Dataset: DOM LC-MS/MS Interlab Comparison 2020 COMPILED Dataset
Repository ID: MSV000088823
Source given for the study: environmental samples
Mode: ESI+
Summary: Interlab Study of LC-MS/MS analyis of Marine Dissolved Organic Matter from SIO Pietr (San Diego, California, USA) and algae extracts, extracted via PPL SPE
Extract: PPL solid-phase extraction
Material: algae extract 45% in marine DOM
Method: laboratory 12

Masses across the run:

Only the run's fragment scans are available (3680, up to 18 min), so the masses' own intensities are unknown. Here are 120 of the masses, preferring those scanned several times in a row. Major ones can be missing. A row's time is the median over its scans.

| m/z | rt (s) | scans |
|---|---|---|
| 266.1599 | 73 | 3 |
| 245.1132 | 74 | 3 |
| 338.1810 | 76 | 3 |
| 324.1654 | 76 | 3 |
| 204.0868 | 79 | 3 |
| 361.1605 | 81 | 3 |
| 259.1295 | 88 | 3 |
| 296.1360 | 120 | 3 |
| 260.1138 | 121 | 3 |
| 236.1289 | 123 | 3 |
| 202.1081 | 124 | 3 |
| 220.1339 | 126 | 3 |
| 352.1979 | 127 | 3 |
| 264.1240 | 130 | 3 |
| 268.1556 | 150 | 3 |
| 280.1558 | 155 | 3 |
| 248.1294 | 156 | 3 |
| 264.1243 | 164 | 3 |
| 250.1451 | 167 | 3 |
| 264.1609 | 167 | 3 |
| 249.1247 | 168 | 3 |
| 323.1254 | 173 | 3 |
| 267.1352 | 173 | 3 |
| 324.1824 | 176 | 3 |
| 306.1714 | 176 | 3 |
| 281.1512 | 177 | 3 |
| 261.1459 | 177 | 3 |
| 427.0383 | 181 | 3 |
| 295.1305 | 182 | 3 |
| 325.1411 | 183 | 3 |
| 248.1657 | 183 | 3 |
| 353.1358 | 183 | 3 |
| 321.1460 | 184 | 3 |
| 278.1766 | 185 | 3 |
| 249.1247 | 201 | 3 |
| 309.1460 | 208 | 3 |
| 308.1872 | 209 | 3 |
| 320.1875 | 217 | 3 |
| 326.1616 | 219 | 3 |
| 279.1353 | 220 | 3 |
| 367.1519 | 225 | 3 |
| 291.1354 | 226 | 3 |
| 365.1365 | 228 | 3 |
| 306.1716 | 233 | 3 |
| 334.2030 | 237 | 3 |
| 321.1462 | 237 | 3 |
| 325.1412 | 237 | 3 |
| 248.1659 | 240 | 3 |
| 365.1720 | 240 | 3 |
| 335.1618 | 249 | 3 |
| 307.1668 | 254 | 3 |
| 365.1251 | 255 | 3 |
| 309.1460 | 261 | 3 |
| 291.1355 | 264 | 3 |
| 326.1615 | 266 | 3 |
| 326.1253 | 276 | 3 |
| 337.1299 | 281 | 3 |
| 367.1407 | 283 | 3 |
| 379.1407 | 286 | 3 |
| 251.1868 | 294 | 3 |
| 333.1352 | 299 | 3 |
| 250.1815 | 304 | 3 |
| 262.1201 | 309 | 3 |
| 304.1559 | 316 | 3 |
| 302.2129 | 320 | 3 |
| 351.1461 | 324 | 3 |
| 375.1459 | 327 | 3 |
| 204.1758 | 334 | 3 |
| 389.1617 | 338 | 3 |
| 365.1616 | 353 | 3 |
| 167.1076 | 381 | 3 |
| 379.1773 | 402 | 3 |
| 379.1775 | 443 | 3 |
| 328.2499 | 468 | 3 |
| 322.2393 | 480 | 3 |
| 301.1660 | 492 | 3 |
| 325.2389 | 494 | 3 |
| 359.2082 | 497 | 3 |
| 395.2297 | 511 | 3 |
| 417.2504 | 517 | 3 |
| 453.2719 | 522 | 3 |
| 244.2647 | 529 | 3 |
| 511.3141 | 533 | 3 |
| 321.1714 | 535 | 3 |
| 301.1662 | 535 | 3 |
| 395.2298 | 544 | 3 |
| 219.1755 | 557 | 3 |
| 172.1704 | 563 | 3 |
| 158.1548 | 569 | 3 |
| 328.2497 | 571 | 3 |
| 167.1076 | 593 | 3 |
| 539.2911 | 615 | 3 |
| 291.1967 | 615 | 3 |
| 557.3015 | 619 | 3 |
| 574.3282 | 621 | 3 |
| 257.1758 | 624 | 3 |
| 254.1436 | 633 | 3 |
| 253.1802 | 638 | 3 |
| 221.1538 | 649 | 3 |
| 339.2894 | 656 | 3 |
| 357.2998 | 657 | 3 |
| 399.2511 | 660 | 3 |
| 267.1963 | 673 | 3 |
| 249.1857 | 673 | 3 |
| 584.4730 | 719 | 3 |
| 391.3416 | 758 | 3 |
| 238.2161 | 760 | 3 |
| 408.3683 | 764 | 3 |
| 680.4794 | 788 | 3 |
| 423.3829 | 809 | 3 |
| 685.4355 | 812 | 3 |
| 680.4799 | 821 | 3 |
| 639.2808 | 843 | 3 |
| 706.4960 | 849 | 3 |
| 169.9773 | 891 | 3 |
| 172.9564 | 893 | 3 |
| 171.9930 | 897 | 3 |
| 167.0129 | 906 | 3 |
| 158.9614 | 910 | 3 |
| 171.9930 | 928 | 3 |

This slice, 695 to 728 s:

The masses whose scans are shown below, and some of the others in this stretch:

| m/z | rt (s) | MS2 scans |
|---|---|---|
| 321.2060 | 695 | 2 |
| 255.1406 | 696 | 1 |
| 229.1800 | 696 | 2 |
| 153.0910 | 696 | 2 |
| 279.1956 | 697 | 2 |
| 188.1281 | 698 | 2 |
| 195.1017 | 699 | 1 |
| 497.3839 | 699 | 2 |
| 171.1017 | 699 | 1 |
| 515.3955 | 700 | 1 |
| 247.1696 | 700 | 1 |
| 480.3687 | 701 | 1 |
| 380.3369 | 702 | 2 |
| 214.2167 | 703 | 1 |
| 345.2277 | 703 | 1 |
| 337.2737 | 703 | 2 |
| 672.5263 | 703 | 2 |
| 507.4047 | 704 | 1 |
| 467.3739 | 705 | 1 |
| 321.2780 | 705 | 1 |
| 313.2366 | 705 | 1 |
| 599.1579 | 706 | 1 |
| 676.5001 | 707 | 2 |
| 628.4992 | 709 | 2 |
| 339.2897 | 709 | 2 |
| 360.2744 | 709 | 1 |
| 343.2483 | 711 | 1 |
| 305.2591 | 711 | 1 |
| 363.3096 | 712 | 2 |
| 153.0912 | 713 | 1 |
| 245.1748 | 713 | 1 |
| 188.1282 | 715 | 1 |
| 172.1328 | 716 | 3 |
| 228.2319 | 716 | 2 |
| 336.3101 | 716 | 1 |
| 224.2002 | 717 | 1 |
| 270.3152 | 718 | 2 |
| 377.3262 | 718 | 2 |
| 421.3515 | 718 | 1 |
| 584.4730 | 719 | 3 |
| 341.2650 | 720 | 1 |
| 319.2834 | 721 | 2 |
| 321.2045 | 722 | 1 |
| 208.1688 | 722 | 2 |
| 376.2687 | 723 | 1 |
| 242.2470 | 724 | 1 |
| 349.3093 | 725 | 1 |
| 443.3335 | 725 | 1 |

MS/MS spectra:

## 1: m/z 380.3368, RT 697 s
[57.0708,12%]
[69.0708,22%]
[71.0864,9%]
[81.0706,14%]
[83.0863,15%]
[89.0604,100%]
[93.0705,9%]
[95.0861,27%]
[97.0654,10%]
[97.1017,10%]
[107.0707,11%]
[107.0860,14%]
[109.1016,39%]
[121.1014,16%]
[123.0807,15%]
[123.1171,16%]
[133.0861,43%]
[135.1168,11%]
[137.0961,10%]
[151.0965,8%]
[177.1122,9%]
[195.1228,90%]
Tentatively 3,6,9,12-Tetraoxatetracosan-1-ol, CCCCCCCCCCCCOCCOCCOCCOCCO or a related isomer (C20H42O5, [M+NH4]+). Likely class: Organooxygen compounds.
Annotated peaks: 57.0708 C4H9+; 69.0708 C5H9+; 71.0864 C5H11+; 81.0706 C6H9+; 83.0863 C6H11+; 93.0705 C7H9+; 95.0861 C7H11+; 97.0654 C6H9O+; 97.1017 C7H13+; 107.0707 C4H11O3+; 107.0860 C8H11+; 109.1016 C8H13+; 123.1171 C9H15+; 135.1168 C10H15+; 137.0961 C9H13O+; 151.0965 C6H15O4+; 195.1228 C8H19O5+ loss of C12H27N

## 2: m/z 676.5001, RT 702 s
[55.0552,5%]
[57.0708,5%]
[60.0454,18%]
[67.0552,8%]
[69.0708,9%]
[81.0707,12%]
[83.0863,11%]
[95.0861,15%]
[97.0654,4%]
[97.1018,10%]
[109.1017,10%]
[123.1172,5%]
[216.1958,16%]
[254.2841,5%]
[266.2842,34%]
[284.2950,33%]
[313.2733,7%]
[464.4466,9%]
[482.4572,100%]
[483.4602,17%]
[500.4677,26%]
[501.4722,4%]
C36H70NO10+; most likely C36H69NO10 as [M+H]+. No structure assigned.
Annotated peaks: 55.0552 C4H7+; 57.0708 C4H9+; 60.0454 C2H6NO+; 67.0552 C5H7+; 69.0708 C5H9+; 81.0707 C6H9+; 83.0863 C6H11+; 95.0861 C7H11+; 97.0654 C6H9O+; 97.1018 C7H13+; 109.1017 C8H13+; 123.1172 C9H15+; 216.1958 C12H26NO2+; 266.2842 C18H36N+; 284.2950 C18H38NO+; 464.4466 C30H58NO2+; 482.4572 C30H60NO3+ loss of C6H10O7; 500.4677 C30H62NO4+ loss of C6H8O6
Candidates for C36H69NO10 [M+H]+, with the chance of each: CCCCCCCCCCCCCCCC(O)C(COC1OC(C(=O)O)C(O)C(O)C1O)NC(=O)C(O)CCCCCCCCCC (in silico) 0.19; not listed 0.81

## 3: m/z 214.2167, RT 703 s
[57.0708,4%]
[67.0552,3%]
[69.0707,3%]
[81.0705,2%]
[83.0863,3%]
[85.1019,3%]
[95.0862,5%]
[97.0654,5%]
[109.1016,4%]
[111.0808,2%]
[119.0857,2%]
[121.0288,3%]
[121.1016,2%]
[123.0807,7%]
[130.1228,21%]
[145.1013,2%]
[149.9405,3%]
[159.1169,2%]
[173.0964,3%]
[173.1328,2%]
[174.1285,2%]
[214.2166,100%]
C13H28NO+; most likely C13H27NO as [M+H]+. No structure assigned.
Annotated peaks: 57.0708 C4H9+ loss of C9H19NO; 67.0552 C5H7+; 69.0707 C5H9+ loss of C8H19NO; 81.0705 C6H9+; 83.0863 C6H11+ loss of C7H17NO; 85.1019 C6H13+ loss of C7H15NO; 95.0862 C7H11+; 97.0654 C6H9O+; 109.1016 C8H13+; 111.0808 C7H11O+; 130.1228 C7H16NO+ loss of C6H12; 214.2166 precursor

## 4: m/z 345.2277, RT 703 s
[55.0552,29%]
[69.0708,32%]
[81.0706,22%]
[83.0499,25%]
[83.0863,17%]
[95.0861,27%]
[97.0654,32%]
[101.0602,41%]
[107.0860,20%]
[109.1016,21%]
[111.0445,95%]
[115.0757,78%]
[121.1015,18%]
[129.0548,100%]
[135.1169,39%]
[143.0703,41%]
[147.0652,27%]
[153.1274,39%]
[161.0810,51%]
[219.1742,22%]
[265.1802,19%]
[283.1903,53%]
C18H33O6+; most likely C18H32O6 as [M+H]+. No structure assigned. Likely class: Fatty Acyls.
Annotated peaks: 55.0552 C4H7+; 69.0708 C5H9+; 81.0706 C6H9+; 83.0499 C5H7O+; 83.0863 C6H11+; 95.0861 C7H11+; 97.0654 C6H9O+; 101.0602 C5H9O2+; 107.0860 C8H11+; 109.1016 C8H13+; 111.0445 C6H7O2+; 115.0757 C6H11O2+; 129.0548 C6H9O3+; 135.1169 C10H15+; 143.0703 C7H11O3+; 147.0652 C6H11O4+ loss of C12H22O2; 153.1274 C10H17O+ loss of C8H16O5; 161.0810 C7H13O4+ loss of C11H20O2; 265.1802 C16H25O3+; 283.1903 C16H27O4+ loss of C2H6O2

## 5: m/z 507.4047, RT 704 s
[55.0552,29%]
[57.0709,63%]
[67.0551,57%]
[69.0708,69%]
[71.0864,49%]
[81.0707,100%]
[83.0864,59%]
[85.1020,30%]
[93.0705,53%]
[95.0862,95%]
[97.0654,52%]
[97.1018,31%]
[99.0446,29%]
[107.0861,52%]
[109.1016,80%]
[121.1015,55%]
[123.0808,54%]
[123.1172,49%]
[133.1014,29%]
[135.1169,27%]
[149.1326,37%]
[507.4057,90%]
Ion formula probably C31H55O5+.
Annotated peaks: 55.0552 C4H7+; 57.0709 C4H9+; 67.0551 C5H7+; 69.0708 C5H9+; 71.0864 C5H11+; 81.0707 C6H9+; 83.0864 C6H11+; 85.1020 C6H13+; 93.0705 C7H9+; 95.0862 C7H11+; 97.0654 C6H9O+; 97.1018 C7H13+; 99.0446 C5H7O2+; 107.0861 C8H11+; 109.1016 C8H13+; 123.1172 C9H15+; 135.1169 C10H15+; 149.1326 C11H17+; 507.4057 precursor

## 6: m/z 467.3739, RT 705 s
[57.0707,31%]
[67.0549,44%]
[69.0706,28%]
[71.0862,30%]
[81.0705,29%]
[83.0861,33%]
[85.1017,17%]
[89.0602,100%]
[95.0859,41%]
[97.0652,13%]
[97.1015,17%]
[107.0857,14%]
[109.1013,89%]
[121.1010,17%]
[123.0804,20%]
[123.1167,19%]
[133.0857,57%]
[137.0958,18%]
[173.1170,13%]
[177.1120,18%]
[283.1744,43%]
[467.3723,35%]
Ion formula probably C28H51O5+.
Annotated peaks: 57.0707 C4H9+; 67.0549 C5H7+; 69.0706 C5H9+; 71.0862 C5H11+; 81.0705 C6H9+; 83.0861 C6H11+; 85.1017 C6H13+; 95.0859 C7H11+; 97.0652 C6H9O+; 97.1015 C7H13+; 107.0857 C8H11+; 109.1013 C8H13+; 123.1167 C9H15+; 467.3723 precursor

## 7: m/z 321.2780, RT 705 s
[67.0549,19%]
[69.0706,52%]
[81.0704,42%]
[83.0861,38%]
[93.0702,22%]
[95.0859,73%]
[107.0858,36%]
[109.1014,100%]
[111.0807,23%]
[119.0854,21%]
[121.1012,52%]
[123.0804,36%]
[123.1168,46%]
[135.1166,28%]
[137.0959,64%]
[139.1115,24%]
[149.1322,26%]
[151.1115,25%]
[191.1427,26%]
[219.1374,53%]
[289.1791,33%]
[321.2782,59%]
Low-mass fragments fit 123.1168 C9H15+, 119.0854 C9H11+, 109.1014 C8H13+, 107.0858 C8H11+, 95.0859 C7H11+, 93.0702 C7H9+, 83.0861 C6H11+, 81.0704 C6H9+, 69.0706 C5H9+, 67.0549 C5H7+.

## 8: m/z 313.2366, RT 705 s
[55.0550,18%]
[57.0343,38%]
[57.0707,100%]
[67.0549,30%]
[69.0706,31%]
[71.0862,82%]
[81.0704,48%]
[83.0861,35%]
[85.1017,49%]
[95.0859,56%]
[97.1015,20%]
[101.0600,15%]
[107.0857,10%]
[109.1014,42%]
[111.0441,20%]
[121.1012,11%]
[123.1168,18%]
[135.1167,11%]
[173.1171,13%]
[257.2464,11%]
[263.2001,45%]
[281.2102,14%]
The ion is C18H33O4+.
Annotated peaks: 55.0550 C4H7+; 57.0343 C3H5O+; 57.0707 C4H9+; 67.0549 C5H7+; 69.0706 C5H9+; 71.0862 C5H11+; 81.0704 C6H9+; 83.0861 C6H11+; 85.1017 C6H13+; 95.0859 C7H11+; 97.1015 C7H13+; 101.0600 C5H9O2+; 107.0857 C8H11+; 109.1014 C8H13+; 111.0441 C6H7O2+; 123.1168 C9H15+ loss of C9H18O4; 135.1167 C10H15+ loss of C8H18O4

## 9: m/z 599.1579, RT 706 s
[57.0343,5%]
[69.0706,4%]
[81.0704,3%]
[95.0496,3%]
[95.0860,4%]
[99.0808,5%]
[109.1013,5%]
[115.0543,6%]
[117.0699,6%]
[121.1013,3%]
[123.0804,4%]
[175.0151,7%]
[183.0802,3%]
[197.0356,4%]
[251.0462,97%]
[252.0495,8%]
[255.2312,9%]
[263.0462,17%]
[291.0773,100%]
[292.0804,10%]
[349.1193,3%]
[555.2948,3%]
Candidate ion formulas, none certain: C25H31N2O13S+, score 0.12. Low-mass fragments fit 117.0699 C9H9+, 115.0543 C9H7+, 109.1013 C8H13+.

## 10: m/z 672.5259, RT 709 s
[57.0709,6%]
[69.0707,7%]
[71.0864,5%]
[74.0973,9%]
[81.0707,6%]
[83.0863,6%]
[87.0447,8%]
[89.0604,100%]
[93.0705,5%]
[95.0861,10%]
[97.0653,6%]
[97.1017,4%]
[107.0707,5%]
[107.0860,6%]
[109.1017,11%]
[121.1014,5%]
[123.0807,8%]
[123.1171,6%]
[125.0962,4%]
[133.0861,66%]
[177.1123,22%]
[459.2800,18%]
C34H74NO11+; most likely C34H70O11 as [M+NH4]+. No structure assigned. A better scan would help confirm this.
Annotated peaks: 57.0709 C4H9+; 69.0707 C5H9+; 71.0864 C5H11+; 81.0707 C6H9+; 83.0863 C6H11+; 87.0447 C4H7O2+; 89.0604 C4H9O2+; 93.0705 C7H9+; 95.0861 C7H11+; 97.0653 C6H9O+; 107.0707 C4H11O3+; 107.0860 C8H11+; 109.1017 C8H13+; 123.1171 C9H15+; 125.0962 C8H13O+; 177.1123 C8H17O4+; 459.2800 C20H43O11+
Candidates for C34H70O11 [M+NH4]+, with the chance of each: CCCCCCCCCCCCCCOCCOCCOCCOCCOCCOCCOCCOCCOCCOCCO 0.20; CCCCCCCCCCCCC(C)OCCOCCOCCOCCOCCOCCOCCOCCOCCOCCO (in silico) 0.04; not listed 0.76

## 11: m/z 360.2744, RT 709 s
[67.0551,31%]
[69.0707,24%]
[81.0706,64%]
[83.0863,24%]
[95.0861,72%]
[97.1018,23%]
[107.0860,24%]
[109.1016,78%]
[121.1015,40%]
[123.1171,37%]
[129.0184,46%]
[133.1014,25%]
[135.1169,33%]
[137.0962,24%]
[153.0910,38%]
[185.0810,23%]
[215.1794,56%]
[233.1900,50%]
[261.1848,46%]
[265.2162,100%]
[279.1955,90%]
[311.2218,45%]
C19H38NO5+; most likely C19H34O5 as [M+NH4]+. No structure assigned.
Annotated peaks: 67.0551 C5H7+; 69.0707 C5H9+; 81.0706 C6H9+; 83.0863 C6H11+; 95.0861 C7H11+; 97.1018 C7H13+; 107.0860 C8H11+; 109.1016 C8H13+; 123.1171 C9H15+; 129.0184 C5H5O4+; 135.1169 C10H15+; 137.0962 C9H13O+; 153.0910 C9H13O2+; 185.0810 C9H13O4+; 215.1794 C16H23+; 233.1900 C16H25O+; 265.2162 C17H29O2+; 279.1955 C17H27O3+; 311.2218 C18H31O4+

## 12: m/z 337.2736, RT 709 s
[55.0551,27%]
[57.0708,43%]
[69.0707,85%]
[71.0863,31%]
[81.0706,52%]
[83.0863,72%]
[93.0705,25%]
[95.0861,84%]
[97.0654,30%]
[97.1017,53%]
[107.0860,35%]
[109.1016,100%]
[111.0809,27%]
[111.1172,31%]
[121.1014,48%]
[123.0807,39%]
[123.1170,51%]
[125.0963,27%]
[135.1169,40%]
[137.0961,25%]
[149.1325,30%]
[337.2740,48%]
Ion formula probably C21H37O3+.
Annotated peaks: 55.0551 C4H7+; 57.0708 C4H9+; 69.0707 C5H9+; 71.0863 C5H11+; 81.0706 C6H9+; 83.0863 C6H11+; 93.0705 C7H9+; 95.0861 C7H11+; 97.0654 C6H9O+; 97.1017 C7H13+; 107.0860 C8H11+; 109.1016 C8H13+; 111.0809 C7H11O+; 111.1172 C8H15+; 123.1170 C9H15+; 125.0963 C8H13O+; 135.1169 C10H15+; 137.0961 C9H13O+; 149.1325 C11H17+ loss of C10H20O3; 337.2740 precursor

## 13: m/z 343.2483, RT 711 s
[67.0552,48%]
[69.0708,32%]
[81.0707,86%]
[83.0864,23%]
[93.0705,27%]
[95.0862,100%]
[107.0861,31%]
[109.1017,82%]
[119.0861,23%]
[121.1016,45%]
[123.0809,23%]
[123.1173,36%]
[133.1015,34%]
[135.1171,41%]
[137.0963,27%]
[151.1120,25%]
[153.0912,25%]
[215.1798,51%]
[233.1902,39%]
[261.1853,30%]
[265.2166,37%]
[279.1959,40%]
Elutes with scan 11, and together they fit one molecule, C19H34O5, as [M+NH4]+ there and [M+H]+ here. So this ion is probably C19H35O5+.
Annotated peaks: 67.0552 C5H7+; 69.0708 C5H9+; 81.0707 C6H9+; 83.0864 C6H11+; 93.0705 C7H9+; 95.0862 C7H11+; 107.0861 C8H11+; 109.1017 C8H13+; 119.0861 C9H11+; 123.1173 C9H15+; 135.1171 C10H15+; 137.0963 C9H13O+; 151.1120 C10H15O+ loss of C9H20O4; 153.0912 C9H13O2+ loss of C10H22O3

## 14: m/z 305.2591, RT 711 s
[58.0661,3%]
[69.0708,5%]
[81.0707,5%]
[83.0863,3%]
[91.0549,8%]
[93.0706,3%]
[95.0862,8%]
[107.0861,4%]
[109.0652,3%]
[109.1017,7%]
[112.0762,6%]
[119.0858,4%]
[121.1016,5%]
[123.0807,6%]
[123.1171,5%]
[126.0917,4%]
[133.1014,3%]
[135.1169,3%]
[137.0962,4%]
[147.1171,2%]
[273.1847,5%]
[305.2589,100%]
Candidate ion formulas, none certain: C19H33N2O+, score 0.29. Low-mass fragments fit 147.1171 C11H15+, 135.1169 C10H15+, 123.1171 C9H15+, 119.0858 C9H11+, 109.1017 C8H13+, 107.0861 C8H11+, 95.0862 C7H11+, 93.0706 C7H9+, 91.0549 C7H7+, 83.0863 C6H11+, 81.0707 C6H9+, 69.0708 C5H9+, 58.0661 C3H8N+. Often a marker: 91.0549 (benzyl or tropylium); isomers are possible.

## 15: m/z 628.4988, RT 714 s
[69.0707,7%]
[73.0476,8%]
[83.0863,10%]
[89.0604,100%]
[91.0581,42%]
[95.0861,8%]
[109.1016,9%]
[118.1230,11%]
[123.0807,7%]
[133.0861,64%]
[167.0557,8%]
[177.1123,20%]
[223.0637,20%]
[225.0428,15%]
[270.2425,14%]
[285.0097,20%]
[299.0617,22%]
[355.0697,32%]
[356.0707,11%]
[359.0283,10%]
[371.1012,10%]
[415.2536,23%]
C32H70NO10+; most likely C32H66O10 as [M+NH4]+. No structure assigned. Likely class: Organooxygen compounds. A better scan would help confirm this.
Annotated peaks: 69.0707 C5H9+; 83.0863 C6H11+; 89.0604 C4H9O2+; 95.0861 C7H11+; 109.1016 C8H13+; 167.0557 C5H11O6+; 177.1123 C8H17O4+
Candidates for C32H66O10 [M+NH4]+, with the chance of each: CCCCCCCCCCCCCCOCCOCCOCCOCCOCCOCCOCCOCCOCCO 0.40; not listed 0.60

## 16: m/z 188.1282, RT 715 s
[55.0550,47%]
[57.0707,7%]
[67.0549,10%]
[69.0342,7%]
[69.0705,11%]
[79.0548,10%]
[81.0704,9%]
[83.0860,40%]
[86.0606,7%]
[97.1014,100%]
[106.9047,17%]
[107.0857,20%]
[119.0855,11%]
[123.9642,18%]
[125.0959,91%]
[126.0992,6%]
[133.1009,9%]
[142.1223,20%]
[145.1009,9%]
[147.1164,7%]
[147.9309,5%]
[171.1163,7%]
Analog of Azelaic acid (O=C(O)CCCCCCCC(=O)O); mass difference -0.9840, +HN -O. Likely C9H17NO3, observed as [M+H]+. Suggests O replaced by NH (such as acid to amide). The link is tentative.
Annotated peaks: 55.0550 C4H7+ loss of C5H11NO3; 67.0549 C5H7+ loss of C4H11NO3; 69.0342 C4H5O+ loss of C5H13NO2; 69.0705 C5H9+ loss of C4H9NO3; 79.0548 C6H7+; 81.0704 C6H9+ loss of C3H9NO3; 83.0860 C6H11+ loss of C3H7NO3; 86.0606 C4H8NO+ loss of C5H10O2; 97.1014 C7H13+ loss of C2H5NO3; 107.0857 C8H11+; 125.0959 C8H13O+ loss of CH5NO2

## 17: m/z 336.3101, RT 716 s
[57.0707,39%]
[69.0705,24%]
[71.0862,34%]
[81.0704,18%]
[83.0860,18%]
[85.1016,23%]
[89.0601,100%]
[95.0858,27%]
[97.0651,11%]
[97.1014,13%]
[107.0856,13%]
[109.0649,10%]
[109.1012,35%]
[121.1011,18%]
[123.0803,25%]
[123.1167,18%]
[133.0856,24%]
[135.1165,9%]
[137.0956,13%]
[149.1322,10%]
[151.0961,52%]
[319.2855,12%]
Likely Triethylene Glycol Monododecyl Ether, CCCCCCCCCCCCOCCOCCOCCO or a close isomer (C18H38O4, [M+NH4]+).
Annotated peaks: 57.0707 C4H9+; 69.0705 C5H9+; 71.0862 C5H11+; 81.0704 C6H9+; 83.0860 C6H11+; 85.1016 C6H13+; 95.0858 C7H11+; 97.0651 C6H9O+; 97.1014 C7H13+; 107.0856 C8H11+; 109.0649 C7H9O+; 109.1012 C8H13+; 123.1167 C9H15+; 319.2855 C18H39O4+ loss of NH3
Candidates for C18H38O4 [M+NH4]+, with the chance of each: Triethylene Glycol Monododecyl Ether, CCCCCCCCCCCCOCCOCCOCCO 0.47; not listed 0.53

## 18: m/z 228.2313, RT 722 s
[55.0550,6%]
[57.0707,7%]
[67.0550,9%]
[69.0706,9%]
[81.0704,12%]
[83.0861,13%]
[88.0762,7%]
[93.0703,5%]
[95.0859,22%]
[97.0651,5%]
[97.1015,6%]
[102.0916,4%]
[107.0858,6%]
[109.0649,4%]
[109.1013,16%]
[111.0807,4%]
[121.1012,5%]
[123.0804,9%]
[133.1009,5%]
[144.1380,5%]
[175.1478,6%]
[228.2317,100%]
Low-mass fragments fit 97.1015 C7H13+, 88.0762 C4H10NO+, 83.0861 C6H11+, 69.0706 C5H9+, 57.0707 C4H9+, 55.0550 C4H7+.

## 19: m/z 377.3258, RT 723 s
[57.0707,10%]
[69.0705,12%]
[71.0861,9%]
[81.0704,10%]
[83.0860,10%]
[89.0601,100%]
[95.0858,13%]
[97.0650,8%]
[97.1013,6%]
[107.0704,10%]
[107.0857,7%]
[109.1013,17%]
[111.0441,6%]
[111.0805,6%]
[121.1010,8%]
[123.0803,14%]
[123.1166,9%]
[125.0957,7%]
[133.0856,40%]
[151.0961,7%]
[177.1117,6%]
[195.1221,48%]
Tentatively 2-[2-[2-(2-tridecoxyethoxy)ethoxy]ethoxy]ethanol, CCCCCCCCCCCCCOCCOCCOCCOCCO or a related isomer (C21H44O5, [M+H]+). Likely class: Organooxygen compounds.
Annotated peaks: 57.0707 C4H9+; 69.0705 C5H9+; 71.0861 C5H11+; 81.0704 C6H9+; 83.0860 C6H11+; 95.0858 C7H11+; 97.0650 C6H9O+; 97.1013 C7H13+; 107.0704 C4H11O3+; 107.0857 C8H11+; 109.1013 C8H13+; 111.0441 C6H7O2+; 111.0805 C7H11O+; 123.1166 C9H15+

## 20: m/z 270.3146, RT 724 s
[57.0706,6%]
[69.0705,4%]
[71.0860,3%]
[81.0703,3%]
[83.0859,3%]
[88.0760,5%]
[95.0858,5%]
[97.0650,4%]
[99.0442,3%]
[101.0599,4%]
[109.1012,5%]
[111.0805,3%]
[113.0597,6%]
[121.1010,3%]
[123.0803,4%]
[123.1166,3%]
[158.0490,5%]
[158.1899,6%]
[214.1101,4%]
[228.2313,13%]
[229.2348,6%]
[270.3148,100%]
Low-mass fragments fit 71.0860 C5H11+, 69.0705 C5H9+, 57.0706 C4H9+.

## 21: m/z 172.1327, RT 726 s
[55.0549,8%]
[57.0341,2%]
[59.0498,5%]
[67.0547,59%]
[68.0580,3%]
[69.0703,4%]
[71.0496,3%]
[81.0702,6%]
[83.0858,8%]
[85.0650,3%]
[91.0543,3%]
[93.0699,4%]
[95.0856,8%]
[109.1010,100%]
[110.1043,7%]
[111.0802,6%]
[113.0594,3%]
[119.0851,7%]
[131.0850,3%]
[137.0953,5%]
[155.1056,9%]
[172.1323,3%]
C9H18NO2+; most likely C9H14O2 as [M+NH4]+. No structure assigned.
Annotated peaks: 55.0549 C4H7+ loss of C5H11NO2; 59.0498 C3H7O+ loss of C6H11NO; 67.0547 C5H7+ loss of C4H11NO2; 81.0702 C6H9+ loss of C3H9NO2; 83.0858 C6H11+ loss of C3H7NO2; 93.0699 C7H9+; 95.0856 C7H11+ loss of C2H7NO2; 109.1010 C8H13+ loss of CH5NO2; 111.0802 C7H11O+ loss of C2H7NO; 172.1323 precursor

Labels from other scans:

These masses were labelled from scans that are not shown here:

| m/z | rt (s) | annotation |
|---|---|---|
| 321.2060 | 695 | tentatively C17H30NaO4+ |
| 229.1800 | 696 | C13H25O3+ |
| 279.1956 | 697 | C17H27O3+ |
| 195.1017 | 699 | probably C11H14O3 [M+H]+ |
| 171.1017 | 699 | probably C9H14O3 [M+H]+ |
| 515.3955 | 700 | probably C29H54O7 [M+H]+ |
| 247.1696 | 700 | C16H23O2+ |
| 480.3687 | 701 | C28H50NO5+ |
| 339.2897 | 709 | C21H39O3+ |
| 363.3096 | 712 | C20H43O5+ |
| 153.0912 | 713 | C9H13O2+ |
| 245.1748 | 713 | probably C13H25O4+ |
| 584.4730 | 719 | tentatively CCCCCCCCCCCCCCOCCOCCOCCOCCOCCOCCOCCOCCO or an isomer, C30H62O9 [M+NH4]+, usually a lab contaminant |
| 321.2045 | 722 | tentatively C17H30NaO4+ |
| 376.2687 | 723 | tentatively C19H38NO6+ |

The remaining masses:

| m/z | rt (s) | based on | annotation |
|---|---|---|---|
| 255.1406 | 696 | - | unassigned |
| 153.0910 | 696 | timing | probably [M+H-H2O]+ of the molecule that gives 171.1017 (C9H14O3) |
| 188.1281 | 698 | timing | probably [M+NH4]+ of the molecule that gives 171.1017 (C9H14O3) |
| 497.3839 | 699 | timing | probably [M+H-H2O]+ of the molecule that gives 515.3955 (C29H54O7) |
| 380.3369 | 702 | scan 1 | tentatively 3,6,9,12-Tetraoxatetracosan-1-ol or an isomer, C20H42O5 [M+NH4]+, usually a lab contaminant |
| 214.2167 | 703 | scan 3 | probably C13H27NO [M+H]+ |
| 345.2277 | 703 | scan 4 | probably C18H32O6 [M+H]+ |
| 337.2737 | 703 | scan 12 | tentatively C21H37O3+ |
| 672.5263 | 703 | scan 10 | probably C34H70O11 [M+NH4]+ |
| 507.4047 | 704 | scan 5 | tentatively C31H55O5+ |
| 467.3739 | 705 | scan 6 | tentatively C28H51O5+ |
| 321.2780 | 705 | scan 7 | unassigned |
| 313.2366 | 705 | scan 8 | C18H33O4+ |
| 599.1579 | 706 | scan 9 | unassigned |
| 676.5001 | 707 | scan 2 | probably C36H69NO10 [M+H]+ |
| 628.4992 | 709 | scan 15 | probably C32H66O10 [M+NH4]+ |
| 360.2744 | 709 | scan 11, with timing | probably [M+NH4]+ of the molecule that gives 343.2483 (C19H34O5) |
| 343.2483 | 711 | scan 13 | probably C19H34O5 [M+H]+ |
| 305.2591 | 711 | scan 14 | unassigned |
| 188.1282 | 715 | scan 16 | probably C9H17NO3 [M+H]+ |
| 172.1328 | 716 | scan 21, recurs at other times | probably C9H14O2 [M+NH4]+ (perhaps background, or a peak's tail) |
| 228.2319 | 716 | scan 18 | unassigned |
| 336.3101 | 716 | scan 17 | likely Triethylene Glycol Monododecyl Ether or an isomer, C18H38O4 [M+NH4]+, usually a lab contaminant |
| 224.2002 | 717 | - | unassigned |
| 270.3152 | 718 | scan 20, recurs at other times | unassigned (perhaps background, or a peak's tail) |
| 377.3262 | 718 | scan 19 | tentatively 2-[2-[2-(2-tridecoxyethoxy)ethoxy]ethoxy]ethanol or an isomer, C21H44O5 [M+H]+, usually a lab contaminant |
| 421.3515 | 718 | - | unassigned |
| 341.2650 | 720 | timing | probably [M+Na]+ of the molecule that gives 336.3101 (likely Triethylene Glycol Monododecyl Ether or an isomer), usually a lab contaminant |
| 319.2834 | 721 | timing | probably [M+H]+ of the molecule that gives 336.3101 (likely Triethylene Glycol Monododecyl Ether or an isomer), usually a lab contaminant |
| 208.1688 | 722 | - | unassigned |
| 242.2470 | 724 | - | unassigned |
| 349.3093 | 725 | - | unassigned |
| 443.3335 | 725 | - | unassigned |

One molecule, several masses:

- At 699 s, 3 masses probably come from one molecule, C9H14O3: 171.1017 [M+H]+, 188.1281 [M+NH4]+ and 153.0910 [M+H-H2O]+.
- At 700 s, 2 masses probably come from one molecule, C29H54O7: 515.3955 [M+H]+ and 497.3839 [M+H-H2O]+.
- At 711 s, 2 masses probably come from one molecule, C19H34O5: 343.2483 [M+H]+ and 360.2744 [M+NH4]+.
- At 716 s, 3 masses probably come from one molecule, likely Triethylene Glycol Monododecyl Ether or an isomer (C18H38O4), usually a lab contaminant: 336.3101 [M+NH4]+, 319.2834 [M+H]+ and 341.2650 [M+Na]+.